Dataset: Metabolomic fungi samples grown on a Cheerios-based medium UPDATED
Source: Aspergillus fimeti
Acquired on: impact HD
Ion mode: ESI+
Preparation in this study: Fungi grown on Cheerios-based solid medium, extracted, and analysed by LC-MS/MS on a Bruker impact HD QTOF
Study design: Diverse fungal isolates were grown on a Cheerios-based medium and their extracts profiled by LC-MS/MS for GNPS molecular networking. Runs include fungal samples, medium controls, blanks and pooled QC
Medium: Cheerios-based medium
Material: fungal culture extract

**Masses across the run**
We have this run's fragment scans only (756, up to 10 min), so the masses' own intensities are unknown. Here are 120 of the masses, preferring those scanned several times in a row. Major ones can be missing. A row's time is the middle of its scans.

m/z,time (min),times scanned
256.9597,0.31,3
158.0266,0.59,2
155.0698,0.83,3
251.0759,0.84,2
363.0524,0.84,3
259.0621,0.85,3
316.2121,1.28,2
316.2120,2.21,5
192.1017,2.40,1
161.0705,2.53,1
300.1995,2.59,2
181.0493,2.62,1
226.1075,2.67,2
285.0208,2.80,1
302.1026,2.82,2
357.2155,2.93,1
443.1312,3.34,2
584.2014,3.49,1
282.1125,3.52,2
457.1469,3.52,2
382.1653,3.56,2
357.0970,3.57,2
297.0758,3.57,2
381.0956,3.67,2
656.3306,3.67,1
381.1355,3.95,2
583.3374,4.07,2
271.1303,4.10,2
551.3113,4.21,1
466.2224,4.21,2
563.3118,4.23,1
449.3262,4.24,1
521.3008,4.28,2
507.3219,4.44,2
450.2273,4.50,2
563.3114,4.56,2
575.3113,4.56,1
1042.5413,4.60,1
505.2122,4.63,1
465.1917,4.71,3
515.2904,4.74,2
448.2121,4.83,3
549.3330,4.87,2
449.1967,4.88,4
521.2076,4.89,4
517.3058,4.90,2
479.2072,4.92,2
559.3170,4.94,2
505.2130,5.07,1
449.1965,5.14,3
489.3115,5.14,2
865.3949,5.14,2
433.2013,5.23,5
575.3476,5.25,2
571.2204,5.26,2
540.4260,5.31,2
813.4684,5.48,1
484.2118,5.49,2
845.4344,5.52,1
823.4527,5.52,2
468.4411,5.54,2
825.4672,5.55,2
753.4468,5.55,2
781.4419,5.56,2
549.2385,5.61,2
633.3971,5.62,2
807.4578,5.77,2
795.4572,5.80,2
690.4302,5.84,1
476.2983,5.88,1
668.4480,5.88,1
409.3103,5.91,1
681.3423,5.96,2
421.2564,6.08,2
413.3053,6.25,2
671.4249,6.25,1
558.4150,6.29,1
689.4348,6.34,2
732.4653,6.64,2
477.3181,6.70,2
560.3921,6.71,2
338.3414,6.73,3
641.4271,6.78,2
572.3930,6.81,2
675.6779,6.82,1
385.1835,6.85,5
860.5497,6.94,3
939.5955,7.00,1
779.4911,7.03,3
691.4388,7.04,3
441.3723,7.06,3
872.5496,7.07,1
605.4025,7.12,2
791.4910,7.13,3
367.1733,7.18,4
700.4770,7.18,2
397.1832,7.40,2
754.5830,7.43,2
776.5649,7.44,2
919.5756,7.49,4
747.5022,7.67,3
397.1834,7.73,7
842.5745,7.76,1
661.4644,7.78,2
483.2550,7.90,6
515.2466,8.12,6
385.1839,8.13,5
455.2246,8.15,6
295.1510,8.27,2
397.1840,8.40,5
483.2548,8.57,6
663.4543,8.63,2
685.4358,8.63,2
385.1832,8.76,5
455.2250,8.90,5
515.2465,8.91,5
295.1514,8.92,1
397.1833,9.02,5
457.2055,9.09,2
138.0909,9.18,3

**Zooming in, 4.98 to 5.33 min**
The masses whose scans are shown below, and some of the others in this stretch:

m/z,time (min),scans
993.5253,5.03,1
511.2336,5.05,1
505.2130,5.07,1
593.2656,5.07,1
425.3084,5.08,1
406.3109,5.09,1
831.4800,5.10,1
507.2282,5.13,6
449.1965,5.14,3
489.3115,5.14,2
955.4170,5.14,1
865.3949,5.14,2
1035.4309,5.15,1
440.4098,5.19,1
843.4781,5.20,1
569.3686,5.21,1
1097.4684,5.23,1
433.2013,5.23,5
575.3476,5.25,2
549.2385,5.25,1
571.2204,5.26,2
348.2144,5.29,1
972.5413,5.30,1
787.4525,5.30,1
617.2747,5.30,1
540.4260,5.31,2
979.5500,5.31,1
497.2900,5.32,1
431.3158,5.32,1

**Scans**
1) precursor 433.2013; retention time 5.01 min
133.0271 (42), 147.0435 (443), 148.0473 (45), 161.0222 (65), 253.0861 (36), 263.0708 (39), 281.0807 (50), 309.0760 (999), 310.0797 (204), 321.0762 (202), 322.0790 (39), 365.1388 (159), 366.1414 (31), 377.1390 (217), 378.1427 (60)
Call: [M+H]+ of C27H28O5; a weak lead is aspulvinone H, CC(C)=CCc1cc(C=C2OC(=O)C(c3ccc(O)c(CC=C(C)C)c3)=C2O)ccc1O or something close to it.
Chance of each structure for C27H28O5 [M+H]+:
- aspulvinone H, CC(C)=CCc1cc(C=C2OC(=O)C(c3ccc(O)c(CC=C(C)C)c3)=C2O)ccc1O (41%)
- none of these (59%)
Peak assignments:
- m/z 365.1388 C22H21O5+ (C5H8 lost)
- m/z 321.0762 C19H13O5+ (C8H16 lost)
- m/z 309.0760 C18H13O5+ (C9H16 lost)
- m/z 281.0807 C17H13O4+ (C10H16O lost)
- m/z 161.0222 C9H5O3+
- m/z 147.0435 C9H7O2+
- m/z 133.0271 C8H5O2+

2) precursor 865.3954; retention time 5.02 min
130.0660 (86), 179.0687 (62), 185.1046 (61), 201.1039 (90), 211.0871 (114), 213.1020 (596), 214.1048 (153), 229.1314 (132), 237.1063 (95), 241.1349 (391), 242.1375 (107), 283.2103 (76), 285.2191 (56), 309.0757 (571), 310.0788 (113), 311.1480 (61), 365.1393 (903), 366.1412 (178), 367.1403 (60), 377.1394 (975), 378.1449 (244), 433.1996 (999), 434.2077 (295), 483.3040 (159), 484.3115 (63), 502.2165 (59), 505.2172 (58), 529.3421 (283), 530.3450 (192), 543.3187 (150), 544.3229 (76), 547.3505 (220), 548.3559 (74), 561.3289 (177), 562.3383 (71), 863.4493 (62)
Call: Ion formula probably C54H57O10+. This ion alone may not settle the call.

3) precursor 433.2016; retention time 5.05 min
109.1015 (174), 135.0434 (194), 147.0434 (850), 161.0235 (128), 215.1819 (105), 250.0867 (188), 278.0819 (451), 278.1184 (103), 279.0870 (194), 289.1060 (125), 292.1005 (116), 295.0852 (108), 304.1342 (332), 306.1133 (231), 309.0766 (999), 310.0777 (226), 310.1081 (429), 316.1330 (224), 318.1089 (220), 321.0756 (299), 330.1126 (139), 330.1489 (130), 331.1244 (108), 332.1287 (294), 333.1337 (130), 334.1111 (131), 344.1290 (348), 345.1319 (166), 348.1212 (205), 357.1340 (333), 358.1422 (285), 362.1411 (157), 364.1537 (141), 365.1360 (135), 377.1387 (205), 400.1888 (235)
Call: Composition C27H29O5+; not identified further. A better scan would help confirm this. Much of the strong signal is not assigned to this ion.

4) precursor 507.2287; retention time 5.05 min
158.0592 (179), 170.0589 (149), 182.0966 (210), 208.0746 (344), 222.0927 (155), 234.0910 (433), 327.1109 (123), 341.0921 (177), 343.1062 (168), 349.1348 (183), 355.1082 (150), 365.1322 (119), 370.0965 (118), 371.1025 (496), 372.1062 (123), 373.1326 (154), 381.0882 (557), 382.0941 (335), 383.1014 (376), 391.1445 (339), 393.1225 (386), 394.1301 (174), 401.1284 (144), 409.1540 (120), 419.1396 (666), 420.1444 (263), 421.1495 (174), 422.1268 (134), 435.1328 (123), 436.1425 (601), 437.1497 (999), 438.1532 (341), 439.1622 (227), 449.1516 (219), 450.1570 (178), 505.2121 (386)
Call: [M+H]+ of C32H30N2O4; a weak lead is Asperphenamate, O=C(NC(COC(=O)C(Cc1ccccc1)NC(=O)c1ccccc1)Cc1ccccc1)c1ccccc1 or something close to it. A better scan would help confirm this.
Chance of each structure for C32H30N2O4 [M+H]+:
- Asperphenamate, O=C(NC(COC(=O)C(Cc1ccccc1)NC(=O)c1ccccc1)Cc1ccccc1)c1ccccc1 (36%)
- none of these (64%)
Peak assignments:
- m/z 450.1570 C28H22N2O4+•
- m/z 437.1497 C27H21N2O4+ (C5H10 lost)
- m/z 435.1328 C27H19N2O4+ (C5H12 lost)
- m/z 422.1268 C26H18N2O4+•
- m/z 419.1396 C27H19N2O3+ (C5H12O lost)
- m/z 409.1540 C26H21N2O3+ (C6H10O lost)
- m/z 394.1301 C25H18N2O3+•
- m/z 393.1225 C25H17N2O3+ (C7H14O lost)
- m/z 391.1445 C26H19N2O2+ (C6H12O2 lost)
- m/z 383.1014 C23H15N2O4+ (C9H16 lost)
- m/z 382.0941 C23H14N2O4+•
- m/z 373.1326 C26H17N2O+ (C6H14O3 lost)
- m/z 371.1025 C22H15N2O4+ (C10H16 lost)
- m/z 365.1322 C29H17+
- m/z 355.1082 C22H15N2O3+ (C10H16O lost)
- m/z 343.1062 C21H15N2O3+ (C11H16O lost)
- m/z 341.0921 C21H13N2O3+ (C11H18O lost)
- m/z 234.0910 C16H12NO+
- m/z 208.0746 C14H10NO+
- m/z 182.0966 C13H12N+
- m/z 170.0589 C11H8NO+
- m/z 158.0592 C10H8NO+

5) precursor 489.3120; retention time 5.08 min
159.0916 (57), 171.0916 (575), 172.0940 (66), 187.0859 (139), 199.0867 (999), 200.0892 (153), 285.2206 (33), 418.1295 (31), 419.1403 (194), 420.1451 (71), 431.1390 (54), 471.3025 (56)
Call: Fragments with one fitting formula: 171.0916 C11H11N2+, 159.0916 C10H11N2+.

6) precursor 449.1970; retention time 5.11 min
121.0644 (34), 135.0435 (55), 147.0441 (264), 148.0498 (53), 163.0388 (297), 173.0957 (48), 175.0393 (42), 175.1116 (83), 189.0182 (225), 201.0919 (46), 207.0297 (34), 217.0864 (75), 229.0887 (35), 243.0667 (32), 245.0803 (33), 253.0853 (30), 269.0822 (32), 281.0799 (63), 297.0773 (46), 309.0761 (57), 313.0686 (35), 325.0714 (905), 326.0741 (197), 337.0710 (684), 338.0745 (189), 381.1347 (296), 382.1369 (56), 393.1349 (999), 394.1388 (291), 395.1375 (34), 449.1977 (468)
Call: Likely formula C27H28O6 ([M+H]+, ion C27H29O6+).

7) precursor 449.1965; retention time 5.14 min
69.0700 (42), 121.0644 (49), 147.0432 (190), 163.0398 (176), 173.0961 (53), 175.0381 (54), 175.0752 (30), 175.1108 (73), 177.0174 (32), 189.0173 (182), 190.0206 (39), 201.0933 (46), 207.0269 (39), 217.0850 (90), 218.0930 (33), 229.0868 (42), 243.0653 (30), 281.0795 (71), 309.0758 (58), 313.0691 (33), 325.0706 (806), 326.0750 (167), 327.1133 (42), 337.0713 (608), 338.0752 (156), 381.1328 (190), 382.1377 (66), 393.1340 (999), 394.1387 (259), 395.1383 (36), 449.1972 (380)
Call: Likely formula C27H28O6 ([M+H]+, ion C27H29O6+).

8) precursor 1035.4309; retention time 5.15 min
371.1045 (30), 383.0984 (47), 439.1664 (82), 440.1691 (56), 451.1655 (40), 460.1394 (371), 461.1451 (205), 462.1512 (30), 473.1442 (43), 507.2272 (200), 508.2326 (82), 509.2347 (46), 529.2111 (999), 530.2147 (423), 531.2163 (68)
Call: Appears at about the same time as scan 4, and the two masses fit one molecule, C32H30N2O4, as [M+H]+ there and [2M+Na]+ here. So this ion is probably C64H60N4NaO8+.

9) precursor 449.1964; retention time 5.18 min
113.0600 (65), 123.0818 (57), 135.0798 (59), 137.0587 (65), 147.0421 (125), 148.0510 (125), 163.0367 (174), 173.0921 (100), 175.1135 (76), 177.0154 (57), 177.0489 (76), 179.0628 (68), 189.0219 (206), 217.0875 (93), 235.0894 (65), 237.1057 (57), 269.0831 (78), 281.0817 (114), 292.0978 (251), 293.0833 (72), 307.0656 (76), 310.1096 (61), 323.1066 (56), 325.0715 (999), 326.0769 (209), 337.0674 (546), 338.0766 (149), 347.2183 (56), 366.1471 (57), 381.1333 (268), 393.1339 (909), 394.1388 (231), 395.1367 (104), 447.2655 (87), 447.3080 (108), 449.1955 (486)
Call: Composition C27H29O6+; not identified further. A better scan would help confirm this.

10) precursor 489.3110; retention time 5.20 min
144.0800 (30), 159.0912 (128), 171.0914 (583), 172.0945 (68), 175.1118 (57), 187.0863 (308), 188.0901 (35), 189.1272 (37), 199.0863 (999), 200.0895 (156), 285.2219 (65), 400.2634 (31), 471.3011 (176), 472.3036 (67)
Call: Ion formula probably C31H41N2O3+.
Peak assignments:
- m/z 471.3011 C31H39N2O2+ (H2O lost)
- m/z 199.0863 C12H11N2O+
- m/z 187.0863 C11H11N2O+
- m/z 175.1118 C12H15O+
- m/z 171.0914 C11H11N2+
- m/z 159.0912 C10H11N2+

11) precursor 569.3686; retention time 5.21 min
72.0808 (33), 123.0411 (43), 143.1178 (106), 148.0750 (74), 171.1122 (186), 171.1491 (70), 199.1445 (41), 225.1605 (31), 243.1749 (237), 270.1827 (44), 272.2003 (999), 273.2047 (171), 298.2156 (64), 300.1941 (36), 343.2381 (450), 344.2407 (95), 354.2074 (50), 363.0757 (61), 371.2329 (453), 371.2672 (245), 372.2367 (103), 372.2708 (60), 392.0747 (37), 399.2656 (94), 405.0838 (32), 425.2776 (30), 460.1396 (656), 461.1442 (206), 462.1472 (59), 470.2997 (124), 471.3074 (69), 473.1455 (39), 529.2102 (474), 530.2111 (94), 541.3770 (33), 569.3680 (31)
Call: Fragments with one fitting formula: 171.1491 C9H19N2O+, 171.1122 C8H15N2O2+, 143.1178 C7H15N2O+.

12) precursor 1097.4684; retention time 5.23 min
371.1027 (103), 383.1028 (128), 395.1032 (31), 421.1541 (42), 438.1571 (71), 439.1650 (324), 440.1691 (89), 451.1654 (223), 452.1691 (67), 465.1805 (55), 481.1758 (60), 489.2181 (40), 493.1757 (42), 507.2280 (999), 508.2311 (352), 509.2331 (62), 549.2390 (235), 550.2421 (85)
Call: Ion formula probably C68H65N4O10+. This ion alone may not settle the call.
Peak assignments:
- m/z 507.2280 C32H31N2O4+
- m/z 493.1757 C30H25N2O5+
- m/z 481.1758 C29H25N2O5+
- m/z 465.1805 C29H25N2O4+
- m/z 451.1654 C28H23N2O4+
- m/z 439.1650 C27H23N2O4+
- m/z 383.1028 C23H15N2O4+
- m/z 371.1027 C22H15N2O4+

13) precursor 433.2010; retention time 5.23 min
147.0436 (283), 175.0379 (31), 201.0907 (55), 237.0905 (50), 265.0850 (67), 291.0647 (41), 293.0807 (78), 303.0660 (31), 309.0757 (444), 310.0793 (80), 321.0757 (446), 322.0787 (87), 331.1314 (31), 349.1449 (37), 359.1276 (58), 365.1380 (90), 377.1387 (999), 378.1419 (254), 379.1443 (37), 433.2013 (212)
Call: [M+H]+ of C27H28O5; best candidate, uncertain: aspulvinone H, CC(C)=CCc1cc(C=C2OC(=O)C(c3ccc(O)c(CC=C(C)C)c3)=C2O)ccc1O.
Chance of each structure for C27H28O5 [M+H]+:
- aspulvinone H, CC(C)=CCc1cc(C=C2OC(=O)C(c3ccc(O)c(CC=C(C)C)c3)=C2O)ccc1O (61%)
- none of these (39%)
Peak assignments:
- m/z 433.2013 precursor
- m/z 377.1387 C23H21O5+ (C4H8 lost)
- m/z 365.1380 C22H21O5+ (C5H8 lost)
- m/z 359.1276 C23H19O4+ (C4H10O lost)
- m/z 321.0757 C19H13O5+ (C8H16 lost)
- m/z 309.0757 C18H13O5+ (C9H16 lost)
- m/z 293.0807 C18H13O4+ (C9H16O lost)
- m/z 291.0647 C18H11O4+ (C9H18O lost)
- m/z 265.0850 C17H13O3+ (C10H16O2 lost)
- m/z 237.0905 C16H13O2+ (C11H16O3 lost)
- m/z 201.0907 C13H13O2+
- m/z 147.0436 C9H7O2+

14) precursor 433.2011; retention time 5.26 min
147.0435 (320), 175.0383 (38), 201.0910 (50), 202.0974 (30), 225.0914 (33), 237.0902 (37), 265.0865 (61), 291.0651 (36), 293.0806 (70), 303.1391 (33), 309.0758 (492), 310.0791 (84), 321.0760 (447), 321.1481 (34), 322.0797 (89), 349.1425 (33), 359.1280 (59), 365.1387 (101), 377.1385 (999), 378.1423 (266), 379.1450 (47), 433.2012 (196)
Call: [M+H]+ of C27H28O5; best candidate, uncertain: aspulvinone H, CC(C)=CCc1cc(C=C2OC(=O)C(c3ccc(O)c(CC=C(C)C)c3)=C2O)ccc1O.
Chance of each structure for C27H28O5 [M+H]+:
- aspulvinone H, CC(C)=CCc1cc(C=C2OC(=O)C(c3ccc(O)c(CC=C(C)C)c3)=C2O)ccc1O (61%)
- none of these (39%)
Peak assignments:
- m/z 433.2012 precursor
- m/z 377.1385 C23H21O5+ (C4H8 lost)
- m/z 365.1387 C22H21O5+ (C5H8 lost)
- m/z 359.1280 C23H19O4+ (C4H10O lost)
- m/z 321.0760 C19H13O5+ (C8H16 lost)
- m/z 309.0758 C18H13O5+ (C9H16 lost)
- m/z 293.0806 C18H13O4+ (C9H16O lost)
- m/z 201.0910 C13H13O2+
- m/z 147.0435 C9H7O2+

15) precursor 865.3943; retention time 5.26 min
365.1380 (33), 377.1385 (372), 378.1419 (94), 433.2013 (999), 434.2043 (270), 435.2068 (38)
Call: Likely formula C27H28O5 ([2M+H]+, ion C54H57O10+). This ion alone may not settle the call.
Peak assignments:
- m/z 433.2013 C27H29O5+
- m/z 377.1385 C23H21O5+

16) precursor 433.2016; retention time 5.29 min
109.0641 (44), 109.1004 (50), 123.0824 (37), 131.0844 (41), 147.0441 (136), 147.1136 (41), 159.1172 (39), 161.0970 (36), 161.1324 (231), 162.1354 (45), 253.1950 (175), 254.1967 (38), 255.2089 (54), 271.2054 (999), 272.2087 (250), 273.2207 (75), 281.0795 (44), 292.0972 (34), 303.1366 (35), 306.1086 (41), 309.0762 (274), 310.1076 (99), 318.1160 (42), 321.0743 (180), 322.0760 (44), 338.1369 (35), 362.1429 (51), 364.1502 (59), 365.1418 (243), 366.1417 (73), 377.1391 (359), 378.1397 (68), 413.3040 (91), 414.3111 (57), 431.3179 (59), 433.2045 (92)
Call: Composition C27H29O5+; not identified further. A better scan would help confirm this.

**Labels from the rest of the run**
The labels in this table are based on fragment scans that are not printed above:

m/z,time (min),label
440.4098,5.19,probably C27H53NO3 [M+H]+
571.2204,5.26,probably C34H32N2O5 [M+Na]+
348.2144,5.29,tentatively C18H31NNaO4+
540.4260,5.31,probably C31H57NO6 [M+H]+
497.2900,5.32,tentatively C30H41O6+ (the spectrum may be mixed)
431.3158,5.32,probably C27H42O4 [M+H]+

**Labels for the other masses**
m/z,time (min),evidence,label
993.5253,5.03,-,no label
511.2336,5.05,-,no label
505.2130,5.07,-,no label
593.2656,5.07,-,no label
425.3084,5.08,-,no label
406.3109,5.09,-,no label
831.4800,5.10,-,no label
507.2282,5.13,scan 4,"tentatively Asperphenamate or an isomer, C32H30N2O4 [M+H]+"
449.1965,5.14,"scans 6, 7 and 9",probably C27H28O6 [M+H]+
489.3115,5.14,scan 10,tentatively C31H41N2O3+
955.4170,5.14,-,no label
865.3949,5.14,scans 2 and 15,probably C27H28O5 [2M+H]+
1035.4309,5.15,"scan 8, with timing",probably [2M+Na]+ of the molecule that gives 507.2282 (tentatively Asperphenamate or an isomer)
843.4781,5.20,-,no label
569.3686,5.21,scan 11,no label
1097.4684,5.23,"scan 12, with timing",probably [2M+H]+ of the molecule that gives 571.2204 (C34H32N2O5)
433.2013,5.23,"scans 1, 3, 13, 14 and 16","tentatively aspulvinone H or an isomer, C27H28O5 [M+H]+"
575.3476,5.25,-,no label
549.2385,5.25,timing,probably [M+H]+ of the molecule that gives 571.2204 (C34H32N2O5)
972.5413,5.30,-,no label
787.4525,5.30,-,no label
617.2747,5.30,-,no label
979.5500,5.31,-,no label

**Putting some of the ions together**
- At 5.13 min, 2 masses probably come from one molecule, tentatively Asperphenamate or an isomer (C32H30N2O4): 507.2282 [M+H]+ and 1035.4309 [2M+Na]+.
- At 5.26 min, 3 masses probably come from one molecule, C34H32N2O5: 571.2204 [M+Na]+, 549.2385 [M+H]+ and 1097.4684 [2M+H]+.